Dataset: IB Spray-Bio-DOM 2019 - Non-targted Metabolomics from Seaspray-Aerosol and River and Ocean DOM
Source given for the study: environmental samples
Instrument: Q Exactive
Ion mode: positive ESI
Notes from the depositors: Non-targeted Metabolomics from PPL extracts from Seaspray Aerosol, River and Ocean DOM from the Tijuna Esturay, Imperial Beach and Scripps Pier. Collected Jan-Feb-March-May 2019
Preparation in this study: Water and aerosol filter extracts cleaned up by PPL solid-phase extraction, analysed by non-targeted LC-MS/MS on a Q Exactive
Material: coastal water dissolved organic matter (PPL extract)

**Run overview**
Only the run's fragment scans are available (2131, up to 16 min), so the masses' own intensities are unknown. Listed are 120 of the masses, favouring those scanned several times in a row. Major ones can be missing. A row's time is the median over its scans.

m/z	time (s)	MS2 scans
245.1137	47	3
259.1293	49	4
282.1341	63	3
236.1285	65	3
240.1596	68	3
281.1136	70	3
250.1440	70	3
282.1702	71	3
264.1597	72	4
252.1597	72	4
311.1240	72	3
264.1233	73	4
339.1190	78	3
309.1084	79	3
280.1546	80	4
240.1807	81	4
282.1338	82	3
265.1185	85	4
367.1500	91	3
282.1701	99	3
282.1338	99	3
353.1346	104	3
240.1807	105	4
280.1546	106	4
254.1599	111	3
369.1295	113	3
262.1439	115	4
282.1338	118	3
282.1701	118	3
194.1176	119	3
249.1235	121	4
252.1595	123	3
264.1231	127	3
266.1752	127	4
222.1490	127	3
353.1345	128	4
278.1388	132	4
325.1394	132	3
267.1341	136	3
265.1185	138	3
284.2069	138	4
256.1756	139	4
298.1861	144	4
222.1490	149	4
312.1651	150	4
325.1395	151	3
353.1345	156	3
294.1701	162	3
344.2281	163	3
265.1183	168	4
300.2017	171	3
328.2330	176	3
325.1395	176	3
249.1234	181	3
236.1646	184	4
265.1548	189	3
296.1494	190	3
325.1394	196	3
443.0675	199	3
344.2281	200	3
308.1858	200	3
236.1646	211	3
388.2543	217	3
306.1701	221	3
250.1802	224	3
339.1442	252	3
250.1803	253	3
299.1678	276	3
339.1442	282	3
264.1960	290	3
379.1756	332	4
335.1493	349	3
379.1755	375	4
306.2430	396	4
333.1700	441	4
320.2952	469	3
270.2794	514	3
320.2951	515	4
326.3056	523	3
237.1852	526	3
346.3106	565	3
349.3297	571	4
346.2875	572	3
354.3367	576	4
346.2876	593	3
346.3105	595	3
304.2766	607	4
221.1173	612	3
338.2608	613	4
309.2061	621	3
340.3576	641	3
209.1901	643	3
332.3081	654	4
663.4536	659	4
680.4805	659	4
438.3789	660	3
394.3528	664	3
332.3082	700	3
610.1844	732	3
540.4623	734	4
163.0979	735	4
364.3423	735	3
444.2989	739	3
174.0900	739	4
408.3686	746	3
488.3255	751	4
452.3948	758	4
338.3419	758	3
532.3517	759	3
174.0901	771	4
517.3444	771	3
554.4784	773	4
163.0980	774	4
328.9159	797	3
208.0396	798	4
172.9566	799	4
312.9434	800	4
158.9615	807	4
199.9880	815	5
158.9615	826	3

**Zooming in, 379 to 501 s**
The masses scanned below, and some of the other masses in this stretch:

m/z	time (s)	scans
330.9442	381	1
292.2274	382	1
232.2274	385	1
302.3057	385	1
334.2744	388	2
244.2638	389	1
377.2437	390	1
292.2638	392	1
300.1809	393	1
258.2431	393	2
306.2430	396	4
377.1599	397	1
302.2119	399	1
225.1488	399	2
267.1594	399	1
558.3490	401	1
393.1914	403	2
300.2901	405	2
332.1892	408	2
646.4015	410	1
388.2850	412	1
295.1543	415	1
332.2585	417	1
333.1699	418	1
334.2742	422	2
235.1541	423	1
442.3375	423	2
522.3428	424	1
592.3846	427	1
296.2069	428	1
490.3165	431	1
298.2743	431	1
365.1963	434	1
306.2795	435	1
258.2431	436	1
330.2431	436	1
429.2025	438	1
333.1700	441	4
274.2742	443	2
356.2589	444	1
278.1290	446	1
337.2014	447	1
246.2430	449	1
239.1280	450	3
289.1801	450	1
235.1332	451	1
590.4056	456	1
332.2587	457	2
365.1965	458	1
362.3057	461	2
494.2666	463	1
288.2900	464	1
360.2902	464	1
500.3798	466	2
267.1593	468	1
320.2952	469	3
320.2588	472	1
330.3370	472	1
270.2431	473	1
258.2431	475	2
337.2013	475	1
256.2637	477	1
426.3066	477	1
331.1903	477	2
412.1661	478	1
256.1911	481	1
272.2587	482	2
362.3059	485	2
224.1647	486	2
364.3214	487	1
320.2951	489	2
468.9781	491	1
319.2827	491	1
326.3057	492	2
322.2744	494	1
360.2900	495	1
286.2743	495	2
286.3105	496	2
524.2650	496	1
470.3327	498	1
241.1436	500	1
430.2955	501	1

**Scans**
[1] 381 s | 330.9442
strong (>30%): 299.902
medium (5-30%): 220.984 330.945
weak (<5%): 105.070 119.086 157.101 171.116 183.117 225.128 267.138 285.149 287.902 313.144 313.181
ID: Likely formula C11H12Br2N2 ([M+H]+, ion C11H13Br2N2+). Confidence 0.98.
Peak assignments: 330.945 C11H13Br2N2+ (precursor) | 299.902 C10H8Br2N+ (loss of CH5N) | 220.984 C10H8BrN+•

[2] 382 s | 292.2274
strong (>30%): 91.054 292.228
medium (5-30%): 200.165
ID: Likely formula C18H30NO2 ([M]+, ion C18H30NO2+). Confidence 0.91.
Candidates for C18H30NO2 [M]+, with the chance of each: C[N+](C)(CCCCCCCCC(=O)O)Cc1ccccc1 (in silico) 0.13 | something else 0.87
Peak assignments: 292.228 C18H30NO2+ (precursor) | 200.165 C11H22NO2+ (loss of C7H8) | 91.054 C7H7+

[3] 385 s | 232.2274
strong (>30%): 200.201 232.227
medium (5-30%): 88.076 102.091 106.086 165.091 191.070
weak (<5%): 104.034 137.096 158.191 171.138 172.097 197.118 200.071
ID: Composition C13H30NO2+; not identified further. Confidence 0.98.
Peak assignments: 232.227 C13H30NO2+ (precursor) | 200.201 C12H26NO+ (loss of CH4O) | 106.086 C4H12NO2+ | 102.091 C5H12NO+ | 88.076 C4H10NO+

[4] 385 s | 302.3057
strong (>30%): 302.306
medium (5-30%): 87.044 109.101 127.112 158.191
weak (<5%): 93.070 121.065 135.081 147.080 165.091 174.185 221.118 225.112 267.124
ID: Tentative composition C18H40NO2+. Confidence 0.85.
Peak assignments: 302.306 C18H40NO2+ (precursor) | 174.185 C10H24NO+ | 158.191 C10H24N+ | 127.112 C8H15O+ | 109.101 C8H13+ | 93.070 C7H9+ | 87.044 C4H7O2+

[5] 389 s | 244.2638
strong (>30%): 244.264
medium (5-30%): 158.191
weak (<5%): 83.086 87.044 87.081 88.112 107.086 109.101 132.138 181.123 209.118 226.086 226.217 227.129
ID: Likely formula C15H33NO ([M+H]+, ion C15H34NO+). Confidence 0.81.
Peak assignments: 244.264 C15H34NO+ (precursor) | 158.191 C10H24N+ (loss of C5H10O) | 132.138 C7H18NO+ | 88.112 C5H14N+ | 87.081 C5H11O+ | 83.086 C6H11+

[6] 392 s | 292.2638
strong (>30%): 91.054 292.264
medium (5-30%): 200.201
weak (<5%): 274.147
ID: Likely formula C19H34NO ([M]+, ion C19H34NO+). Confidence 0.85.
Candidates, with the chance of each: C[N+](C)(CCCCCCCCCCO)Cc1ccccc1 as [M]+ (in silico) 0.16 | 12-(benzylamino)dodecan-1-ol, OCCCCCCCCCCCCNCc1ccccc1 as [M+H]+ 0.06 | something else 0.78
Peak assignments: 292.264 C19H34NO+ (precursor) | 200.201 C12H26NO+ (loss of C7H8) | 91.054 C7H7+

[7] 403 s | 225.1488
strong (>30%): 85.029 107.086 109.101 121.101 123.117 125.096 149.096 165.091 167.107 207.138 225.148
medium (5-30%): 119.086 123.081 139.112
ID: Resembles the [M+H]+ spectrum of Walleminone (C=C1CC(O)C(O)C(C)C(=O)CC2C1CC2(C)C, m/z 253.1798); the precursor differs by -C2H4. Ion C13H21O3+, neutral C13H20O3. The scaffold is a hypothesis.
Peak assignments: 225.148 C13H21O3+ (precursor) | 207.138 C13H19O2+ (loss of H2O) | 167.107 C10H15O2+ (loss of C3H6O) | 165.091 C10H13O2+ (loss of C3H8O) | 149.096 C10H13O+ (loss of C3H8O2) | 125.096 C8H13O+ | 123.117 C9H15+ | 123.081 C8H11O+ | 121.101 C9H13+ | 119.086 C9H11+ | 109.101 C8H13+ | 107.086 C8H11+ | 85.029 C4H5O2+

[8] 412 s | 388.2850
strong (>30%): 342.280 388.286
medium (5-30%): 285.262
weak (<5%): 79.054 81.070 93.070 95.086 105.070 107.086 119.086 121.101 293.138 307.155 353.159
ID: Likely formula C24H37NO3 ([M+H]+, ion C24H38NO3+). Confidence 0.85.
Peak assignments: 388.286 C24H38NO3+ (precursor) | 342.280 C23H36NO+ (loss of CH2O2) | 121.101 C9H13+ | 119.086 C9H11+ | 107.086 C8H11+ | 105.070 C8H9+ | 95.086 C7H11+ | 93.070 C7H9+ | 81.070 C6H9+ | 79.054 C6H7+

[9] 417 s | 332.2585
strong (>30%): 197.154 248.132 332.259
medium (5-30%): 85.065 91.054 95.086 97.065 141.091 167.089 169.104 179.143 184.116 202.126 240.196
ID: Composition C21H34NO2+; not identified further. Confidence 0.99.
Peak assignments: 332.259 C21H34NO2+ (precursor) | 240.196 C14H26NO2+ (loss of C7H8) | 197.154 C12H21O2+ | 179.143 C12H19O+ | 141.091 C8H13O2+ | 97.065 C6H9O+ | 95.086 C7H11+ | 91.054 C7H7+ | 85.065 C5H9O+

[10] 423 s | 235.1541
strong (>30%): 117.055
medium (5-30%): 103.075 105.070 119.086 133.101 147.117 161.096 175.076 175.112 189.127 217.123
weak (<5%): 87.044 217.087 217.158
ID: Likely formula C11H22O5 ([M+H]+, ion C11H23O5+). Confidence 0.97.
Peak assignments: 133.101 C10H13+ | 119.086 C9H11+ | 117.055 C5H9O3+ | 105.070 C8H9+ | 103.075 C5H11O2+ | 87.044 C4H7O2+

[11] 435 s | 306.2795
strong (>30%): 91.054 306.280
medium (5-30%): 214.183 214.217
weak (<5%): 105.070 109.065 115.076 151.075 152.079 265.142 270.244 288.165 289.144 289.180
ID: Composition C20H36NO+; not identified further. Confidence 1.00.
Candidates for C20H36NO [M]+, with the chance of each: C[N+](C)(CCCCCCCCCCCO)Cc1ccccc1 (in silico) 0.10 | something else 0.90
Peak assignments: 306.280 C20H36NO+ (precursor) | 214.217 C13H28NO+ (loss of C7H8) | 109.065 C7H9O+ | 105.070 C8H9+ | 91.054 C7H7+

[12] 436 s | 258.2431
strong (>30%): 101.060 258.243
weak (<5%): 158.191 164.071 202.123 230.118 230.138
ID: Composition C15H32NO2+; not identified further. Confidence 0.98.
Peak assignments: 258.243 C15H32NO2+ (precursor) | 158.191 C10H24N+ | 101.060 C5H9O2+

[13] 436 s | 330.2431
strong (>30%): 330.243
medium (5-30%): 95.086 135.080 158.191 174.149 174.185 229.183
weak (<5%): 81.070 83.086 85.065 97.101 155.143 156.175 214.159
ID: Composition C21H32NO2+; not identified further. Confidence 0.96.
Peak assignments: 330.243 C21H32NO2+ (precursor) | 229.183 C16H23N+• | 214.159 C15H20N+ | 174.185 C10H24NO+ | 174.149 C9H20NO2+ | 158.191 C10H24N+ | 156.175 C10H22N+ | 155.143 C10H19O+ | 135.080 C9H11O+ | 97.101 C7H13+ | 95.086 C7H11+ | 85.065 C5H9O+ | 83.086 C6H11+ | 81.070 C6H9+

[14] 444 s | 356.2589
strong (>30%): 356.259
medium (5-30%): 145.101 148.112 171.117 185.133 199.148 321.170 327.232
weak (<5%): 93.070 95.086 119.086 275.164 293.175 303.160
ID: Likely formula C23H33NO2 ([M+H]+, ion C23H34NO2+). Confidence 0.77.
Peak assignments: 356.259 C23H34NO2+ (precursor) | 327.232 C22H31O2+ (loss of CH3N) | 199.148 C15H19+ | 185.133 C14H17+ | 171.117 C13H15+ | 148.112 C10H14N+ | 145.101 C11H13+ | 119.086 C9H11+ | 95.086 C7H11+ | 93.070 C7H9+

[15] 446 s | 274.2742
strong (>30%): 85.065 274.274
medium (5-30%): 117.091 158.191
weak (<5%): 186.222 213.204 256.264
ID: Composition C16H36NO2+; not identified further. Confidence 0.98.
Peak assignments: 274.274 C16H36NO2+ (precursor) | 158.191 C10H24N+ | 117.091 C6H13O2+ | 85.065 C5H9O+

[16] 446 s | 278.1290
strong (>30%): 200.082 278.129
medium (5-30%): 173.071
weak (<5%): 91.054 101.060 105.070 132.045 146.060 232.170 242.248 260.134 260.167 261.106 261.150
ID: Composition C17H16N3O+; not identified further. Confidence 0.98.
Peak assignments: 278.129 C17H16N3O+ (precursor) | 200.082 C11H10N3O+ (loss of C6H6) | 173.071 C10H9N2O+ | 146.060 C9H8NO+ | 132.045 C8H6NO+ | 91.054 C7H7+

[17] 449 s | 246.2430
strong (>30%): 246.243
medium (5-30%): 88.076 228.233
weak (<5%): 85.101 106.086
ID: Composition C14H32NO2+; not identified further. Confidence 1.00.
Peak assignments: 246.243 C14H32NO2+ (precursor) | 228.233 C14H30NO+ (loss of H2O) | 106.086 C4H12NO2+ | 88.076 C4H10NO+

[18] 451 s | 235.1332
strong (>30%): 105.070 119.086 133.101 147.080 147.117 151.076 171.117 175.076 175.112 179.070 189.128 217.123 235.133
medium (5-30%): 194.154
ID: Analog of Terrecyclic Acid (C=C1C(=O)CC2C3CCC(C(=O)O)C12CC3(C)C); mass difference -14.0157, -CH2. Ion C14H19O3+, neutral C14H18O3. The scaffold is a hypothesis.
Peak assignments: 235.133 C14H19O3+ (precursor) | 217.123 C14H17O2+ (loss of H2O) | 189.128 C13H17O+ (loss of CH2O2) | 179.070 C10H11O3+ (loss of C4H8) | 175.112 C12H15O+ (loss of C2H4O2) | 175.076 C11H11O2+ (loss of C3H8O) | 171.117 C13H15+ (loss of CH2O2 + H2O) | 151.076 C9H11O2+ (loss of C5H8O) | 147.117 C11H15+ (loss of C3H4O3) | 147.080 C10H11O+ (loss of C4H8O2) | 133.101 C10H13+ | 119.086 C9H11+ | 105.070 C8H9+

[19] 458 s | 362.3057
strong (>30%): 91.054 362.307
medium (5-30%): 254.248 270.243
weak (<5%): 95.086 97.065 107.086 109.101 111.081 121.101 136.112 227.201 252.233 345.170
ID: Composition C23H40NO2+; not identified further. Confidence 1.00. Class: Benzene and substituted derivatives.
Peak assignments: 362.307 C23H40NO2+ (precursor) | 270.243 C16H32NO2+ (loss of C7H8) | 254.248 C16H32NO+ | 252.233 C16H30NO+ | 227.201 C14H27O2+ | 136.112 C9H14N+ | 121.101 C9H13+ | 111.081 C7H11O+ | 109.101 C8H13+ | 107.086 C8H11+ | 97.065 C6H9O+ | 95.086 C7H11+ | 91.054 C7H7+

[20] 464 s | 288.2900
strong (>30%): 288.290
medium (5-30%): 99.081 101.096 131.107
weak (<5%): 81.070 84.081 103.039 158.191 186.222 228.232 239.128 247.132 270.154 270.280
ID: Composition C17H38NO2+; not identified further. Confidence 0.94.
Peak assignments: 288.290 C17H38NO2+ (precursor) | 228.232 C14H30NO+ (loss of C3H8O) | 186.222 C12H28N+ | 158.191 C10H24N+ | 131.107 C7H15O2+ | 101.096 C6H13O+ | 99.081 C6H11O+ | 84.081 C5H10N+ | 81.070 C6H9+

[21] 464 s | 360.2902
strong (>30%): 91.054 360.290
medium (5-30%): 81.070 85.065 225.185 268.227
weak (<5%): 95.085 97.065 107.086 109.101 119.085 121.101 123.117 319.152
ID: Likely formula C23H38NO2 ([M]+, ion C23H38NO2+). Confidence 0.75.
Peak assignments: 360.290 C23H38NO2+ (precursor) | 268.227 C16H30NO2+ (loss of C7H8) | 225.185 C14H25O2+ | 123.117 C9H15+ | 121.101 C9H13+ | 119.085 C9H11+ | 109.101 C8H13+ | 107.086 C8H11+ | 97.065 C6H9O+ | 95.085 C7H11+ | 91.054 C7H7+ | 85.065 C5H9O+ | 81.070 C6H9+

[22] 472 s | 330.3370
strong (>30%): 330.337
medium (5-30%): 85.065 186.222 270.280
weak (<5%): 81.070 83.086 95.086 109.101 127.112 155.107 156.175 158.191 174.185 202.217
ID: Tentative composition C20H44NO2+. Confidence 0.64.
Peak assignments: 330.337 C20H44NO2+ (precursor) | 270.280 C17H36NO+ (loss of C3H8O) | 202.217 C12H28NO+ | 186.222 C12H28N+ | 174.185 C10H24NO+ | 158.191 C10H24N+ | 156.175 C10H22N+ | 127.112 C8H15O+ | 109.101 C8H13+ | 95.086 C7H11+ | 85.065 C5H9O+ | 83.086 C6H11+ | 81.070 C6H9+

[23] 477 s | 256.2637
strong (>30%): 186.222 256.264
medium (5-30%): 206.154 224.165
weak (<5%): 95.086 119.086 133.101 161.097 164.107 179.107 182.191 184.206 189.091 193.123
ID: Composition C16H34NO+; not identified further. Confidence 0.93.
Peak assignments: 256.264 C16H34NO+ (precursor) | 186.222 C12H28N+ (loss of C4H6O)

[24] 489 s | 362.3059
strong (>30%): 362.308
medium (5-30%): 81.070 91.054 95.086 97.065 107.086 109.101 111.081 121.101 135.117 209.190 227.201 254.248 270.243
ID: Composition C23H40NO2+; not identified further. Confidence 1.00.
Peak assignments: 362.308 C23H40NO2+ (precursor) | 270.243 C16H32NO2+ (loss of C7H8) | 254.248 C16H32NO+ | 227.201 C14H27O2+ | 209.190 C14H25O+ | 135.117 C10H15+ | 121.101 C9H13+ | 111.081 C7H11O+ | 109.101 C8H13+ | 107.086 C8H11+ | 97.065 C6H9O+ | 95.086 C7H11+ | 91.054 C7H7+ | 81.070 C6H9+

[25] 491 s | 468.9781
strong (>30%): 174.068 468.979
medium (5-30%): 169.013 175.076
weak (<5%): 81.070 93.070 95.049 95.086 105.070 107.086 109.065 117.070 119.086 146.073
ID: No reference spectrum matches. Formula: undetermined. Small ions: 119.086 C9H11+, 117.070 C9H9+, 109.065 C7H9O+, 107.086 C8H11+, 105.070 C8H9+, 95.086 C7H11+, 95.049 C6H7O+, 93.070 C7H9+, 81.070 C6H9+.

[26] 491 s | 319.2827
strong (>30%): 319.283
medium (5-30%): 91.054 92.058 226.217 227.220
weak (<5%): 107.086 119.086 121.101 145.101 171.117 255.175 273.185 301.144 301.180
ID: Composition C21H36NO+; not identified further. The selected precursor is its M+1 isotope peak. Confidence 0.97.

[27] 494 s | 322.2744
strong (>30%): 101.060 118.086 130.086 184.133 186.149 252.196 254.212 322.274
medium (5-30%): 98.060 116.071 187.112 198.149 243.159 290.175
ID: Likely formula C20H35NO2 ([M+H]+, ion C20H36NO2+). Confidence 0.88.
Peak assignments: 322.274 C20H36NO2+ (precursor) | 254.212 C15H28NO2+ (loss of C5H8) | 252.196 C15H26NO2+ (loss of C5H10) | 198.149 C11H20NO2+ | 186.149 C10H20NO2+ | 184.133 C10H18NO2+ | 130.086 C6H12NO2+ | 118.086 C5H12NO2+ | 116.071 C5H10NO2+ | 101.060 C5H9O2+ | 98.060 C5H8NO+

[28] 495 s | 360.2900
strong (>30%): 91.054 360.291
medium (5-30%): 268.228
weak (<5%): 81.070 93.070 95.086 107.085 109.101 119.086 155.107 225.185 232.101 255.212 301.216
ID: Likely formula C23H38NO2 ([M]+, ion C23H38NO2+). Confidence 0.72. Class: Benzene and substituted derivatives. This scan alone may not settle the call.
Peak assignments: 360.291 C23H38NO2+ (precursor) | 301.216 C20H29O2+ (loss of C3H9N) | 268.228 C16H30NO2+ (loss of C7H8) | 255.212 C19H27+ | 225.185 C14H25O2+ | 155.107 C9H15O2+ | 119.086 C9H11+ | 109.101 C8H13+ | 107.085 C8H11+ | 95.086 C7H11+ | 93.070 C7H9+ | 91.054 C7H7+ | 81.070 C6H9+

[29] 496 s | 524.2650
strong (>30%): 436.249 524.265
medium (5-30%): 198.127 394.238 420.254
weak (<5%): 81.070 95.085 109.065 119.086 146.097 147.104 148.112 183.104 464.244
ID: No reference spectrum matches. Formula candidates: C30H38NO7+ 0.84. The first would be C30H37NO7 as [M+H]+. If C30H38NO7+: peaks explained: 464.244 C28H34NO5+, 436.249 C27H34NO4+, 420.254 C27H34NO3+, 394.238 C25H32NO3+, 198.127 C14H16N+, 148.112 C10H14N+, 146.097 C10H12N+, 119.086 C9H11+, 109.065 C7H9O+, 95.085 C7H11+, 81.070 C6H9+. Precursor loses C2H4O2 to 464.244.

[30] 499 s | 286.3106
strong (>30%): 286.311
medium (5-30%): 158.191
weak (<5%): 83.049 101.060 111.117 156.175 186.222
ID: Composition C18H40NO+; not identified further. Confidence 0.99.
Peak assignments: 286.311 C18H40NO+ (precursor) | 186.222 C12H28N+ | 158.191 C10H24N+ | 111.117 C8H15+

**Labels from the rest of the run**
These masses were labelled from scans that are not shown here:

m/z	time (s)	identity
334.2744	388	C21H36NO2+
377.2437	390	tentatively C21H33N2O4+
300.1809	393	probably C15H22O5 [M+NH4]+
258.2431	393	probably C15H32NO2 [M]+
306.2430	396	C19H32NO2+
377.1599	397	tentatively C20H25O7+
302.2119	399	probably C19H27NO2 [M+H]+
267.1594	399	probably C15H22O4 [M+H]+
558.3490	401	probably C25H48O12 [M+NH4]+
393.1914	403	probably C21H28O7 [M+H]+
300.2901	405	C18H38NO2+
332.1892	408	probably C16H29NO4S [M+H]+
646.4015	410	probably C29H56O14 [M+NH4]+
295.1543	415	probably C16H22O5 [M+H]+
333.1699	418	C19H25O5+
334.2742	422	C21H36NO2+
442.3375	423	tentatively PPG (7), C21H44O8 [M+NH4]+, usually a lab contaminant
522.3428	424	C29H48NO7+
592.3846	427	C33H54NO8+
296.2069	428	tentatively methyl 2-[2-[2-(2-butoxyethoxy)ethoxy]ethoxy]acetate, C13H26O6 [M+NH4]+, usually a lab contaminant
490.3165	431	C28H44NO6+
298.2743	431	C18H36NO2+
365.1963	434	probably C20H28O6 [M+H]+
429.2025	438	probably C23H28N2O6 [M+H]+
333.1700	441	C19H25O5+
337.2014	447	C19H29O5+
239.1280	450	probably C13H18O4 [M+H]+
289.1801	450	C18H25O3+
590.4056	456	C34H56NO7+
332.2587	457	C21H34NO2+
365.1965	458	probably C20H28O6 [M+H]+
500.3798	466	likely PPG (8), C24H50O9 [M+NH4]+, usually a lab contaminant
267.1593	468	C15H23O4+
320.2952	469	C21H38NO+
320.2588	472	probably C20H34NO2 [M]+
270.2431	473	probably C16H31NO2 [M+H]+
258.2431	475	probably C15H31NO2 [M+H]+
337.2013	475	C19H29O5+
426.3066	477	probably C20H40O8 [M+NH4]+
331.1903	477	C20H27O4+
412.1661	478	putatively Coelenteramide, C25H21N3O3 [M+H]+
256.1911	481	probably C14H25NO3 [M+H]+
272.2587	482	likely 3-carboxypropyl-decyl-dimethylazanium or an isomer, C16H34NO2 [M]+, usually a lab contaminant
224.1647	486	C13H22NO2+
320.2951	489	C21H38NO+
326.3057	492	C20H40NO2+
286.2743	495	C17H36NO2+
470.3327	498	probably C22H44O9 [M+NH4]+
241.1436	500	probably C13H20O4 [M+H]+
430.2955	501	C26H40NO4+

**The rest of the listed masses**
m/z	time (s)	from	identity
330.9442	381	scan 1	probably C11H12Br2N2 [M+H]+
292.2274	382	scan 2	probably C18H30NO2 [M]+
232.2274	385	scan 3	C13H30NO2+
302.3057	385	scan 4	tentatively C18H40NO2+
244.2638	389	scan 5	probably C15H33NO [M+H]+
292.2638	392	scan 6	probably C19H34NO [M]+
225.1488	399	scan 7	probably C13H20O3 [M+H]+
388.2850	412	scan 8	probably C24H37NO3 [M+H]+
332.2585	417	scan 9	C21H34NO2+
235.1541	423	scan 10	probably C11H22O5 [M+H]+
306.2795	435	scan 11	C20H36NO+
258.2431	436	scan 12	C15H32NO2+
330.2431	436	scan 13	C21H32NO2+
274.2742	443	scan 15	C16H36NO2+
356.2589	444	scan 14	probably C23H33NO2 [M+H]+
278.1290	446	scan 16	C17H16N3O+
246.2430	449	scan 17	C14H32NO2+
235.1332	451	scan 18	C14H19O3+
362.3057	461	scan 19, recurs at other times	C23H40NO2+ (perhaps background, or a peak's tail)
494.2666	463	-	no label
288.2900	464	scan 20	C17H38NO2+
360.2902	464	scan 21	probably C23H38NO2 [M]+
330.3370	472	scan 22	tentatively C20H44NO2+
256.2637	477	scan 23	C16H34NO+
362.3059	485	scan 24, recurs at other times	C23H40NO2+ (perhaps background, or a peak's tail)
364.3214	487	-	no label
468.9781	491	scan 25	no label
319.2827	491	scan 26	perhaps an isotope peak of C21H36NO+
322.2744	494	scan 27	probably C20H35NO2 [M+H]+
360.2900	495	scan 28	probably C23H38NO2 [M]+
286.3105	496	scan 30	C18H40NO+
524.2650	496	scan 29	no label